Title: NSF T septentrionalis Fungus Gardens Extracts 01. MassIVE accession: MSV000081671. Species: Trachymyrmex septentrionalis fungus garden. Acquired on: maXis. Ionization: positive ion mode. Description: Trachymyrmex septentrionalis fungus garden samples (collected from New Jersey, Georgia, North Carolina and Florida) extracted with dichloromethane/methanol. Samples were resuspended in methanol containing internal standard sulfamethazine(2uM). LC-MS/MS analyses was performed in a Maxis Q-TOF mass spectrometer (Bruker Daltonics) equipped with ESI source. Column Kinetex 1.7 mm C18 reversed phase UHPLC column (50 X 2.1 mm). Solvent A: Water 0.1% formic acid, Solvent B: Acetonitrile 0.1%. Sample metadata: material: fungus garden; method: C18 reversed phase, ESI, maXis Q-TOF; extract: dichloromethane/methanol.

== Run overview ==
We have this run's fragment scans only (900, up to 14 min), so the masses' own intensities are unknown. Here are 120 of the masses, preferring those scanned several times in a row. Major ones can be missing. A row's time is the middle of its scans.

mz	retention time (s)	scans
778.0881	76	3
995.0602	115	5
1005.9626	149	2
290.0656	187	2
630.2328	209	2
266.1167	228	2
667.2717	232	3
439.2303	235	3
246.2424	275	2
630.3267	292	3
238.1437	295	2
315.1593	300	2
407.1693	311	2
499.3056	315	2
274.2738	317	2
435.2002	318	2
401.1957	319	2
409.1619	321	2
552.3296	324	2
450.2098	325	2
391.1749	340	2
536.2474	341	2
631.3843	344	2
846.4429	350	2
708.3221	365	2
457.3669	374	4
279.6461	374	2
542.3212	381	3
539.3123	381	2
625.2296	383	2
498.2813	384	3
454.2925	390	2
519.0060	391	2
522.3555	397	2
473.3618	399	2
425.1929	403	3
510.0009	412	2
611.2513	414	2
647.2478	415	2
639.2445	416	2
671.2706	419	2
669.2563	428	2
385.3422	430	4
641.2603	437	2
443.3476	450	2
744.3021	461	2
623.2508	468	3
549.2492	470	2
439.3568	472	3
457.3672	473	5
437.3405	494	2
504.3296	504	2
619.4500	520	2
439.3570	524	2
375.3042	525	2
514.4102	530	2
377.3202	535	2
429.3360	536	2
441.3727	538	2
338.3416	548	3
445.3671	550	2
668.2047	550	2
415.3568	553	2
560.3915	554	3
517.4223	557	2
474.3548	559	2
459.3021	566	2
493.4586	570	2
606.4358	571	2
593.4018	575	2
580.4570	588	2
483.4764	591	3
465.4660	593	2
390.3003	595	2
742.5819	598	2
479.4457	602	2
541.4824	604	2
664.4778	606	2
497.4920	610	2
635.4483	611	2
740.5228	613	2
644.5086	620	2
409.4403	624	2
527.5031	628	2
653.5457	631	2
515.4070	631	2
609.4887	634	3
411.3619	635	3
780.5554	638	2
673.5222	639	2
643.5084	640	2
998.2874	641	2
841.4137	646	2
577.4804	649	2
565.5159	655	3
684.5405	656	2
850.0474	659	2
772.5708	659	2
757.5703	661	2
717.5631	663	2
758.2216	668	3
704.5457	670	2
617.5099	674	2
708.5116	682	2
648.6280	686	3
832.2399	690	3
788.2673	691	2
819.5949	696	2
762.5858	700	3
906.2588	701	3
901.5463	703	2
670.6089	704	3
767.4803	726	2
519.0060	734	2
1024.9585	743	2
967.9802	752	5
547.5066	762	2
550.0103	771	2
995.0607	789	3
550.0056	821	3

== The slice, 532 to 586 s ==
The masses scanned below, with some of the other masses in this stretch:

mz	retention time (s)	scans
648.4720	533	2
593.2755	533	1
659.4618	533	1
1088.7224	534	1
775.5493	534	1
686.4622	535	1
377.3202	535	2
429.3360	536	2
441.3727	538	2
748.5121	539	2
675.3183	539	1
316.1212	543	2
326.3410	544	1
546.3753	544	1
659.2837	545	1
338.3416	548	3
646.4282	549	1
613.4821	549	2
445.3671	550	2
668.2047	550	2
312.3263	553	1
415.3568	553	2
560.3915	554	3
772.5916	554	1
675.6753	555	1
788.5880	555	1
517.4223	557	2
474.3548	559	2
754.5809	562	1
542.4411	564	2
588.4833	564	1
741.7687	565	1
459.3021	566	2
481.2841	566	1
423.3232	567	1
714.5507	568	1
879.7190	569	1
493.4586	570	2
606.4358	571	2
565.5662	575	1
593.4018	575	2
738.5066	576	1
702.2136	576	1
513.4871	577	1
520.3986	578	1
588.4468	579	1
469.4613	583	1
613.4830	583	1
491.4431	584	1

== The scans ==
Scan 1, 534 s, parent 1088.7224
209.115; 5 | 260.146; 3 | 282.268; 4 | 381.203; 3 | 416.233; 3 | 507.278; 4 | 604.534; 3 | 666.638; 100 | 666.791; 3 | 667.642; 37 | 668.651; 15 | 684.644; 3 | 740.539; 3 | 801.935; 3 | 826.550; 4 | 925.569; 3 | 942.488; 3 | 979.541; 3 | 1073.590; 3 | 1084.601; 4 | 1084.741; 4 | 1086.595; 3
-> Likely formula C54H106NO18P ([M+H]+, ion C54H107NO18P+). Likely class: Sphingolipids.
Peak formulas, by exact mass: 666.638 C42H84NO4+
Structure candidates for C54H106NO18P [M+H]+, most likely first: MIPC t18:0/24:0, CCCCCCCCCCCCCCCCCCCCCCC(O)C(=O)NC(COP(=O)(O)OC1C(O)C(O)C(O)C(O)C1OC1OC(CO)C(O)C(O)C1O)C(O)C(O)CCCCCCCCCCCCCC, p=29% | MIPC t20:0/22:0, CCCCCCCCCCCCCCCCCCCCC(O)C(=O)NC(COP(=O)(O)OC1C(O)C(O)C(O)C(O)C1OC1OC(CO)C(O)C(O)C1O)C(O)C(O)CCCCCCCCCCCCCCCC, p=21% | not listed, p=50%

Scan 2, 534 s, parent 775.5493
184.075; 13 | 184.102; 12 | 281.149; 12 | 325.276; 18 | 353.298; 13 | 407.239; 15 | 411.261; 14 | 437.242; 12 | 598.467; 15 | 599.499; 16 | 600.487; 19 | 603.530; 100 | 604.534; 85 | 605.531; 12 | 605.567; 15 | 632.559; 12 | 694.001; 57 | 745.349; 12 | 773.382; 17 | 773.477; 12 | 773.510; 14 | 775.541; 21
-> Best ion formula, uncertain: C42H80O10P+.

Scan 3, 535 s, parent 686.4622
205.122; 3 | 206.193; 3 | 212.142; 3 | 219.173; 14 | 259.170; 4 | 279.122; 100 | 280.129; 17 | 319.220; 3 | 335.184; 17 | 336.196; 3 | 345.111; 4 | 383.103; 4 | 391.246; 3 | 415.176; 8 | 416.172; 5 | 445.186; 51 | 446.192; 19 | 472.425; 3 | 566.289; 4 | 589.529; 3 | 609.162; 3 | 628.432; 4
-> Likely formula C40H60O8 ([M+NH4]+, ion C40H64NO8+). Likely class: Benzene and substituted derivatives.
Peak formulas, by exact mass: 445.186 C24H29O8+ | 416.172 C22H26NO7+ | 415.176 C23H27O7+ | 335.184 C19H27O5+ | 280.129 C15H20O5+• | 279.122 C15H19O5+ | 259.170 C17H23O2+ | 219.173 C15H23O+
Structure candidates for C40H60O8 [M+NH4]+, most likely first: CC(COC=O)(COC(=O)CCc1cc(C(C)(C)C)c(O)c(C(C)(C)C)c1)COC(=O)CCc1cc(C(C)(C)C)c(O)c(C(C)(C)C)c1, p=8% | CC(C)(C)c1cc(CCC(=O)OCC2(COC(=O)CCc3cc(C(C)(C)C)c(O)c(C(C)(C)C)c3)COCOC2)cc(C(C)(C)C)c1O (in silico), p=4% | not listed, p=88%

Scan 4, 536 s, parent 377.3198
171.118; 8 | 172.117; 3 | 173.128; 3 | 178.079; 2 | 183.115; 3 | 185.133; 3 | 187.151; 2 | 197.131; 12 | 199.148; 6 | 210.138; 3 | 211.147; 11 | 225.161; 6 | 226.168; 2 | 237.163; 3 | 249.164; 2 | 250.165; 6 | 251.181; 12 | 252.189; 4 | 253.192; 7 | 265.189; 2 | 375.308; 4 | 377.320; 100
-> Best ion formula, uncertain: C28H41+. This scan alone may not settle the call.

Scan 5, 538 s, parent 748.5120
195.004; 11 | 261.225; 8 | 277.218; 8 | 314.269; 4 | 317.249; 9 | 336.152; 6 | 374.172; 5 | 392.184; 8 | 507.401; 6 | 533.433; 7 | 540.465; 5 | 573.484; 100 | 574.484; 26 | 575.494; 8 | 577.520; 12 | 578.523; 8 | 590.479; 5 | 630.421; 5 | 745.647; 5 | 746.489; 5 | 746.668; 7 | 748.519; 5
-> Best ion formula, uncertain: C39H75NO10P+.

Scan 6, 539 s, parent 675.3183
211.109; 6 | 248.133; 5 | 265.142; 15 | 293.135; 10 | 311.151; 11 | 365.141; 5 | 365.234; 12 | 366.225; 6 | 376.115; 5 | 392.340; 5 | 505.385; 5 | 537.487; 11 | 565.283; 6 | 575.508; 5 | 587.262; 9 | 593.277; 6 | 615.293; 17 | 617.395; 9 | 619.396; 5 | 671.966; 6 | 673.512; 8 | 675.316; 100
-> Best ion formula, uncertain: C40H43N4O6+. This scan alone may not settle the call.

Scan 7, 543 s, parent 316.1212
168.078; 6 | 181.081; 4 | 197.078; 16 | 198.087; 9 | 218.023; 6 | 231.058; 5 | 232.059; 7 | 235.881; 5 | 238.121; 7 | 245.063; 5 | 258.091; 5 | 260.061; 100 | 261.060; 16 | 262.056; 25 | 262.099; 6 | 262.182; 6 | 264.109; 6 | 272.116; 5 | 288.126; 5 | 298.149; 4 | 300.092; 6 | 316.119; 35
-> The ion is C17H19ClN3O+. This scan alone may not settle the call.

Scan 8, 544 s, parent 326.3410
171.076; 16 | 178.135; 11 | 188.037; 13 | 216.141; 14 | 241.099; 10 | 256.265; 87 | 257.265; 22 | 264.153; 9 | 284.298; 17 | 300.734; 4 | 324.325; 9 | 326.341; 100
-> Best ion formula, uncertain: C21H44NO+. This scan alone may not settle the call.

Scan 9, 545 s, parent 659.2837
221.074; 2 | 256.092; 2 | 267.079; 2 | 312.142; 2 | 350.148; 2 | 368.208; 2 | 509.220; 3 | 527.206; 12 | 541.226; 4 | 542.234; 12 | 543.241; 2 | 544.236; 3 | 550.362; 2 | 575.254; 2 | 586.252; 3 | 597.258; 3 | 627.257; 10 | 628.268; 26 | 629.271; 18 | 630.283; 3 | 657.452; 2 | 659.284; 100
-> Best ion formula, uncertain: C37H40N4NaO6+. This scan alone may not settle the call.
Peak formulas, by exact mass: 659.284 C37H40N4NaO6+ precursor | 630.283 C36H39N4NaO5+• | 629.271 C36H38N4NaO5+ (CH2O lost) | 627.257 C36H36N4NaO5+ (CH4O lost) | 586.252 C34H35N4NaO4+• | 575.254 C36H35N2O5+ (CH5N2NaO lost) | 542.234 C36H32NO4+ | 541.226 C36H31NO4+• | 527.206 C31H28N4NaO3+ | 368.208 C19H30NO6+ | 312.142 C13H23NNaO6+ | 256.092 C10H14N3O5+ | 221.074 C5H14N2NaO6+
Structure candidates for C37H40N4O6 [M+Na]+, most likely first: C=CC1=C(C)C2=CC3=NC(=C(CC(=O)OC)C4=NC(=CC5=NC(=CC1=N2)C(C)=C5CC)C(C)=C4C(=O)OC)C(CCC(=O)OC)C3C, p=12% | C=Cc1c2[nH]c(c1C)C=C1NC(=C3c4[nH]c(c(C)c4C(=O)C3C(=O)OC)C=c3[nH]c(c(C=O)c3CC)=C2)C(CCC(=O)OCC)C1C, p=12% | not listed, p=76%

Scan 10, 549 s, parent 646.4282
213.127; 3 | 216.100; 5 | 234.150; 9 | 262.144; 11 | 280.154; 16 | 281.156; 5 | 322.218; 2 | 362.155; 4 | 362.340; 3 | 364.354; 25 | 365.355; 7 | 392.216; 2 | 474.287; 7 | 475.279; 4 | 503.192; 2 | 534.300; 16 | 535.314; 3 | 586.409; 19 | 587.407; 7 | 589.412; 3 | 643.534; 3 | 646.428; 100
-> Best ion formula, uncertain: C35H61NNaO8+.
Peak formulas, by exact mass: 646.428 C35H61NNaO8+ precursor | 364.354 C22H47NNaO+ | 362.155 C17H25NNaO6+ | 280.154 C15H22NO4+ | 262.144 C15H20NO3+ | 234.150 C14H20NO2+ | 216.100 C11H15NNaO2+ | 213.127 C15H17O+

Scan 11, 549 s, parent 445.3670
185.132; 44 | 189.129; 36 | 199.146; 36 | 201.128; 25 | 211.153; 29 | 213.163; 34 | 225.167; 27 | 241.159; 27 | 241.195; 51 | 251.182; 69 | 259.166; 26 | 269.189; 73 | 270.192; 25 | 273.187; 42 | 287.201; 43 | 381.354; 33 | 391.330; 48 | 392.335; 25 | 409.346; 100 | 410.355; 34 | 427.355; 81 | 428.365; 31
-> The ion is C29H49O3+.

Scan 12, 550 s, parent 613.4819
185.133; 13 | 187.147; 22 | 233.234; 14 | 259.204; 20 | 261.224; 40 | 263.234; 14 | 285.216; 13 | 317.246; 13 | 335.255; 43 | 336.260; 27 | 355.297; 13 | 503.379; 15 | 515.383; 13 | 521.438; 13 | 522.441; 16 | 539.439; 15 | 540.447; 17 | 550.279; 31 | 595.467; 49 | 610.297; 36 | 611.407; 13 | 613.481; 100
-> Best ion formula, uncertain: C39H65O5+.

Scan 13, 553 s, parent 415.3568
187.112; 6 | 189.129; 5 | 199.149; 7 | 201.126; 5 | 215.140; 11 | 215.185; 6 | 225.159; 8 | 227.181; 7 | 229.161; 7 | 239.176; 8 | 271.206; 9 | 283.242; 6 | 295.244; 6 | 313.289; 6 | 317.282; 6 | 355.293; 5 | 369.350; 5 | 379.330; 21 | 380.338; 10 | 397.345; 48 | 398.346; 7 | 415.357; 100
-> The ion is C28H47O2+. This scan alone may not settle the call.

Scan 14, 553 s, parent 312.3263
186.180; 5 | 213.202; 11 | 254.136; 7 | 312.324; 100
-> Best ion formula, uncertain: C20H42NO+.

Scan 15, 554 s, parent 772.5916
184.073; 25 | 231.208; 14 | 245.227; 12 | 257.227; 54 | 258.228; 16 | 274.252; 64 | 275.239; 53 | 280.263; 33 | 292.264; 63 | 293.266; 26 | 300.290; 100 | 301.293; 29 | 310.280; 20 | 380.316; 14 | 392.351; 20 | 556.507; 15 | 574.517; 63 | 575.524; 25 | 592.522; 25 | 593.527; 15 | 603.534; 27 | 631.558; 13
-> Likely the lipid HexCer 37:2;O4 (C43H81NO10, [M+H]+).
Peak formulas, by exact mass: 603.534 C39H71O4+ | 593.527 C41H69O2+ | 592.522 C41H68O2+• | 575.524 C34H71O6+ | 392.351 C25H46NO2+ | 380.316 C23H42NO3+ | 300.290 C18H38NO2+ | 292.264 C19H34NO+ | 280.263 C18H34NO+ | 274.252 C19H32N+ | 257.227 C19H29+ | 245.227 C18H29+

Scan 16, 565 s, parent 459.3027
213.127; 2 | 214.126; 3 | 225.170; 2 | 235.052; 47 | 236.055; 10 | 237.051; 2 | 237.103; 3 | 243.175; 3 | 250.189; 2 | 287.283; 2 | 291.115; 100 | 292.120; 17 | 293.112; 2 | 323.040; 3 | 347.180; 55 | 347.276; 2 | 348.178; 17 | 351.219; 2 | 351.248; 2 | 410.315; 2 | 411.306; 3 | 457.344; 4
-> Best ion formula, uncertain: C28H44O3P+. This scan alone may not settle the call.
Peak formulas, by exact mass: 291.115 C16H20O3P+ | 235.052 C12H12O3P+

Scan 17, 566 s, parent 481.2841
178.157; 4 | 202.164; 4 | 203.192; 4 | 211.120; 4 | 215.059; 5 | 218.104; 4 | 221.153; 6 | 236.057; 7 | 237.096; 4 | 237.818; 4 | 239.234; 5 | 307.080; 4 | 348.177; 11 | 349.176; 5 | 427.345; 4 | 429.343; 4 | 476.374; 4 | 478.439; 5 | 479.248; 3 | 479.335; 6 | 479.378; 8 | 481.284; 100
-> Best ion formula, uncertain: C28H43NaO3P+. This ion alone may not settle the call.

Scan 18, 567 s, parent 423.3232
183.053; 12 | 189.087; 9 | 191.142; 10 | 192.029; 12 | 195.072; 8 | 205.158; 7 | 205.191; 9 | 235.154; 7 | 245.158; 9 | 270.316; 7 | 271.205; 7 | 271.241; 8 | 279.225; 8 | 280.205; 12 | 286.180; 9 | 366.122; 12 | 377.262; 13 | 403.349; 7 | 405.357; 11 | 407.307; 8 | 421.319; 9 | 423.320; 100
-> Best ion formula, uncertain: C27H44NaO2+. This ion alone may not settle the call.

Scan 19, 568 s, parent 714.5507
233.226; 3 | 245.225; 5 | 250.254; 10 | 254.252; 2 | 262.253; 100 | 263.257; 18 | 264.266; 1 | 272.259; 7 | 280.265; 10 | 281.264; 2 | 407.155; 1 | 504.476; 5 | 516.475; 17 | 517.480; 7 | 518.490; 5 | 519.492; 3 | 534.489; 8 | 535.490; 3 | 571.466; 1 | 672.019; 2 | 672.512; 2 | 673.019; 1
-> Tentatively the lipid HexCer 34:2;O3 (C40H75NO9, [M+H]+).
Peak formulas, by exact mass: 534.489 C34H64NO3+ | 518.490 C34H64NO2+ | 504.476 C33H62NO2+ | 272.259 C16H34NO2+ | 262.253 C18H32N+ | 250.254 C17H32N+ | 245.225 C18H29+

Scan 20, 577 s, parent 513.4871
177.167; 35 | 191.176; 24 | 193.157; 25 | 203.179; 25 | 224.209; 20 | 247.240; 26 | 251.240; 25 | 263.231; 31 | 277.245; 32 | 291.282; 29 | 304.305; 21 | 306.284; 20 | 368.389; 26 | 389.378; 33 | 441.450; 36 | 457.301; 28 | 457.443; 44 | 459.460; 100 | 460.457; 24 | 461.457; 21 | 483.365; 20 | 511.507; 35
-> The ion is C32H65O4+. This scan alone may not settle the call. Some main peaks are unassigned, so the spectrum may be mixed.

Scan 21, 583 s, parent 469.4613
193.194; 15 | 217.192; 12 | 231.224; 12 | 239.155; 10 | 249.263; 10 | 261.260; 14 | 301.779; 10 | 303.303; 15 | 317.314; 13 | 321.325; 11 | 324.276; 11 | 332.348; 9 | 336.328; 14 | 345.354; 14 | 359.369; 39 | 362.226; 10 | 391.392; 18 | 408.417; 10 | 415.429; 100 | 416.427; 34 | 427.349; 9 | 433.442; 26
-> Likely formula C30H60O3 ([M+H]+, ion C30H61O3+). Some main peaks are unassigned, so the spectrum may be mixed.

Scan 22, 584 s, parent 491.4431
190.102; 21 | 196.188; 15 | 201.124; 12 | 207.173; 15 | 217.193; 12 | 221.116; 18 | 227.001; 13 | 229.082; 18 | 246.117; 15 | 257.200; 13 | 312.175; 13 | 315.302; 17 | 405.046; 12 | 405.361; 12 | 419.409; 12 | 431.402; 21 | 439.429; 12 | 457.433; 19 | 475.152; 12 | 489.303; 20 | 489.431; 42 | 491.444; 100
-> Comes out with scan 21, and the two masses fit one molecule, C30H60O3, as [M+H]+ there and [M+Na]+ here. That would make the ion C30H60NaO3+.

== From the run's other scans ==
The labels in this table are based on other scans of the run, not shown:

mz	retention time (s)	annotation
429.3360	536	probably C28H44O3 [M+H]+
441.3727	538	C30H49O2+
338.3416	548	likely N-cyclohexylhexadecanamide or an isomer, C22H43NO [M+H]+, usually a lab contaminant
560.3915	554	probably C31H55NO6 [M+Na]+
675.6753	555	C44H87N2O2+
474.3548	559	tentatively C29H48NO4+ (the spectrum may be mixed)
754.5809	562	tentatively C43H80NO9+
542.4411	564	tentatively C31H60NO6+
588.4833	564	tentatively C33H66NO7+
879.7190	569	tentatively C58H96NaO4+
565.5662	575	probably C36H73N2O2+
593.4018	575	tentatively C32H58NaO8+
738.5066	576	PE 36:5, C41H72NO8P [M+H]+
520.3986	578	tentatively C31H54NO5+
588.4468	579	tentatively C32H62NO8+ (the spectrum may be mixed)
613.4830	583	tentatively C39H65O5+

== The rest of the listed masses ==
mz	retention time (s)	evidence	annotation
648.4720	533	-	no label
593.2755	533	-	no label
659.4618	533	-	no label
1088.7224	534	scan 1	probably C54H106NO18P [M+H]+
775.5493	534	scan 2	tentatively C42H80O10P+
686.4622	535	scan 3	probably C40H60O8 [M+NH4]+
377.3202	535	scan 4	tentatively C28H41+
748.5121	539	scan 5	tentatively C39H75NO10P+
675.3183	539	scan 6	tentatively C40H43N4O6+
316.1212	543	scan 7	probably C17H19ClN3O+
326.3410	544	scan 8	tentatively C21H44NO+
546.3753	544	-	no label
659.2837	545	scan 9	tentatively C37H40N4NaO6+
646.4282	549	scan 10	tentatively C35H61NNaO8+
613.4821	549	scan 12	tentatively C39H65O5+
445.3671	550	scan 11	probably C29H49O3+
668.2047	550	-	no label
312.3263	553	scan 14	tentatively C20H42NO+
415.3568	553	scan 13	probably C28H47O2+
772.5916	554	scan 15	likely HexCer 37:2;O4, C43H81NO10 [M+H]+
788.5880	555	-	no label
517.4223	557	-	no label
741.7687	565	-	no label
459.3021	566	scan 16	tentatively C28H44O3P+
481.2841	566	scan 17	tentatively C28H43NaO3P+
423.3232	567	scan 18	tentatively C27H44NaO2+
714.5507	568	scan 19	tentatively HexCer 34:2;O3, C40H75NO9 [M+H]+
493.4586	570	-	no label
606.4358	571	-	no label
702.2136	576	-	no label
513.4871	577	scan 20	probably C32H65O4+ (the spectrum may be mixed)
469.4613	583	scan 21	probably C30H60O3 [M+H]+ (the spectrum may be mixed)
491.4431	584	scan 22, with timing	probably [M+Na]+ of the molecule that gives 469.4613 (C30H60O3)

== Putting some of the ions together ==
- At 583 s, 2 masses probably come from one molecule, C30H60O3: 469.4613 [M+H]+ and 491.4431 [M+Na]+.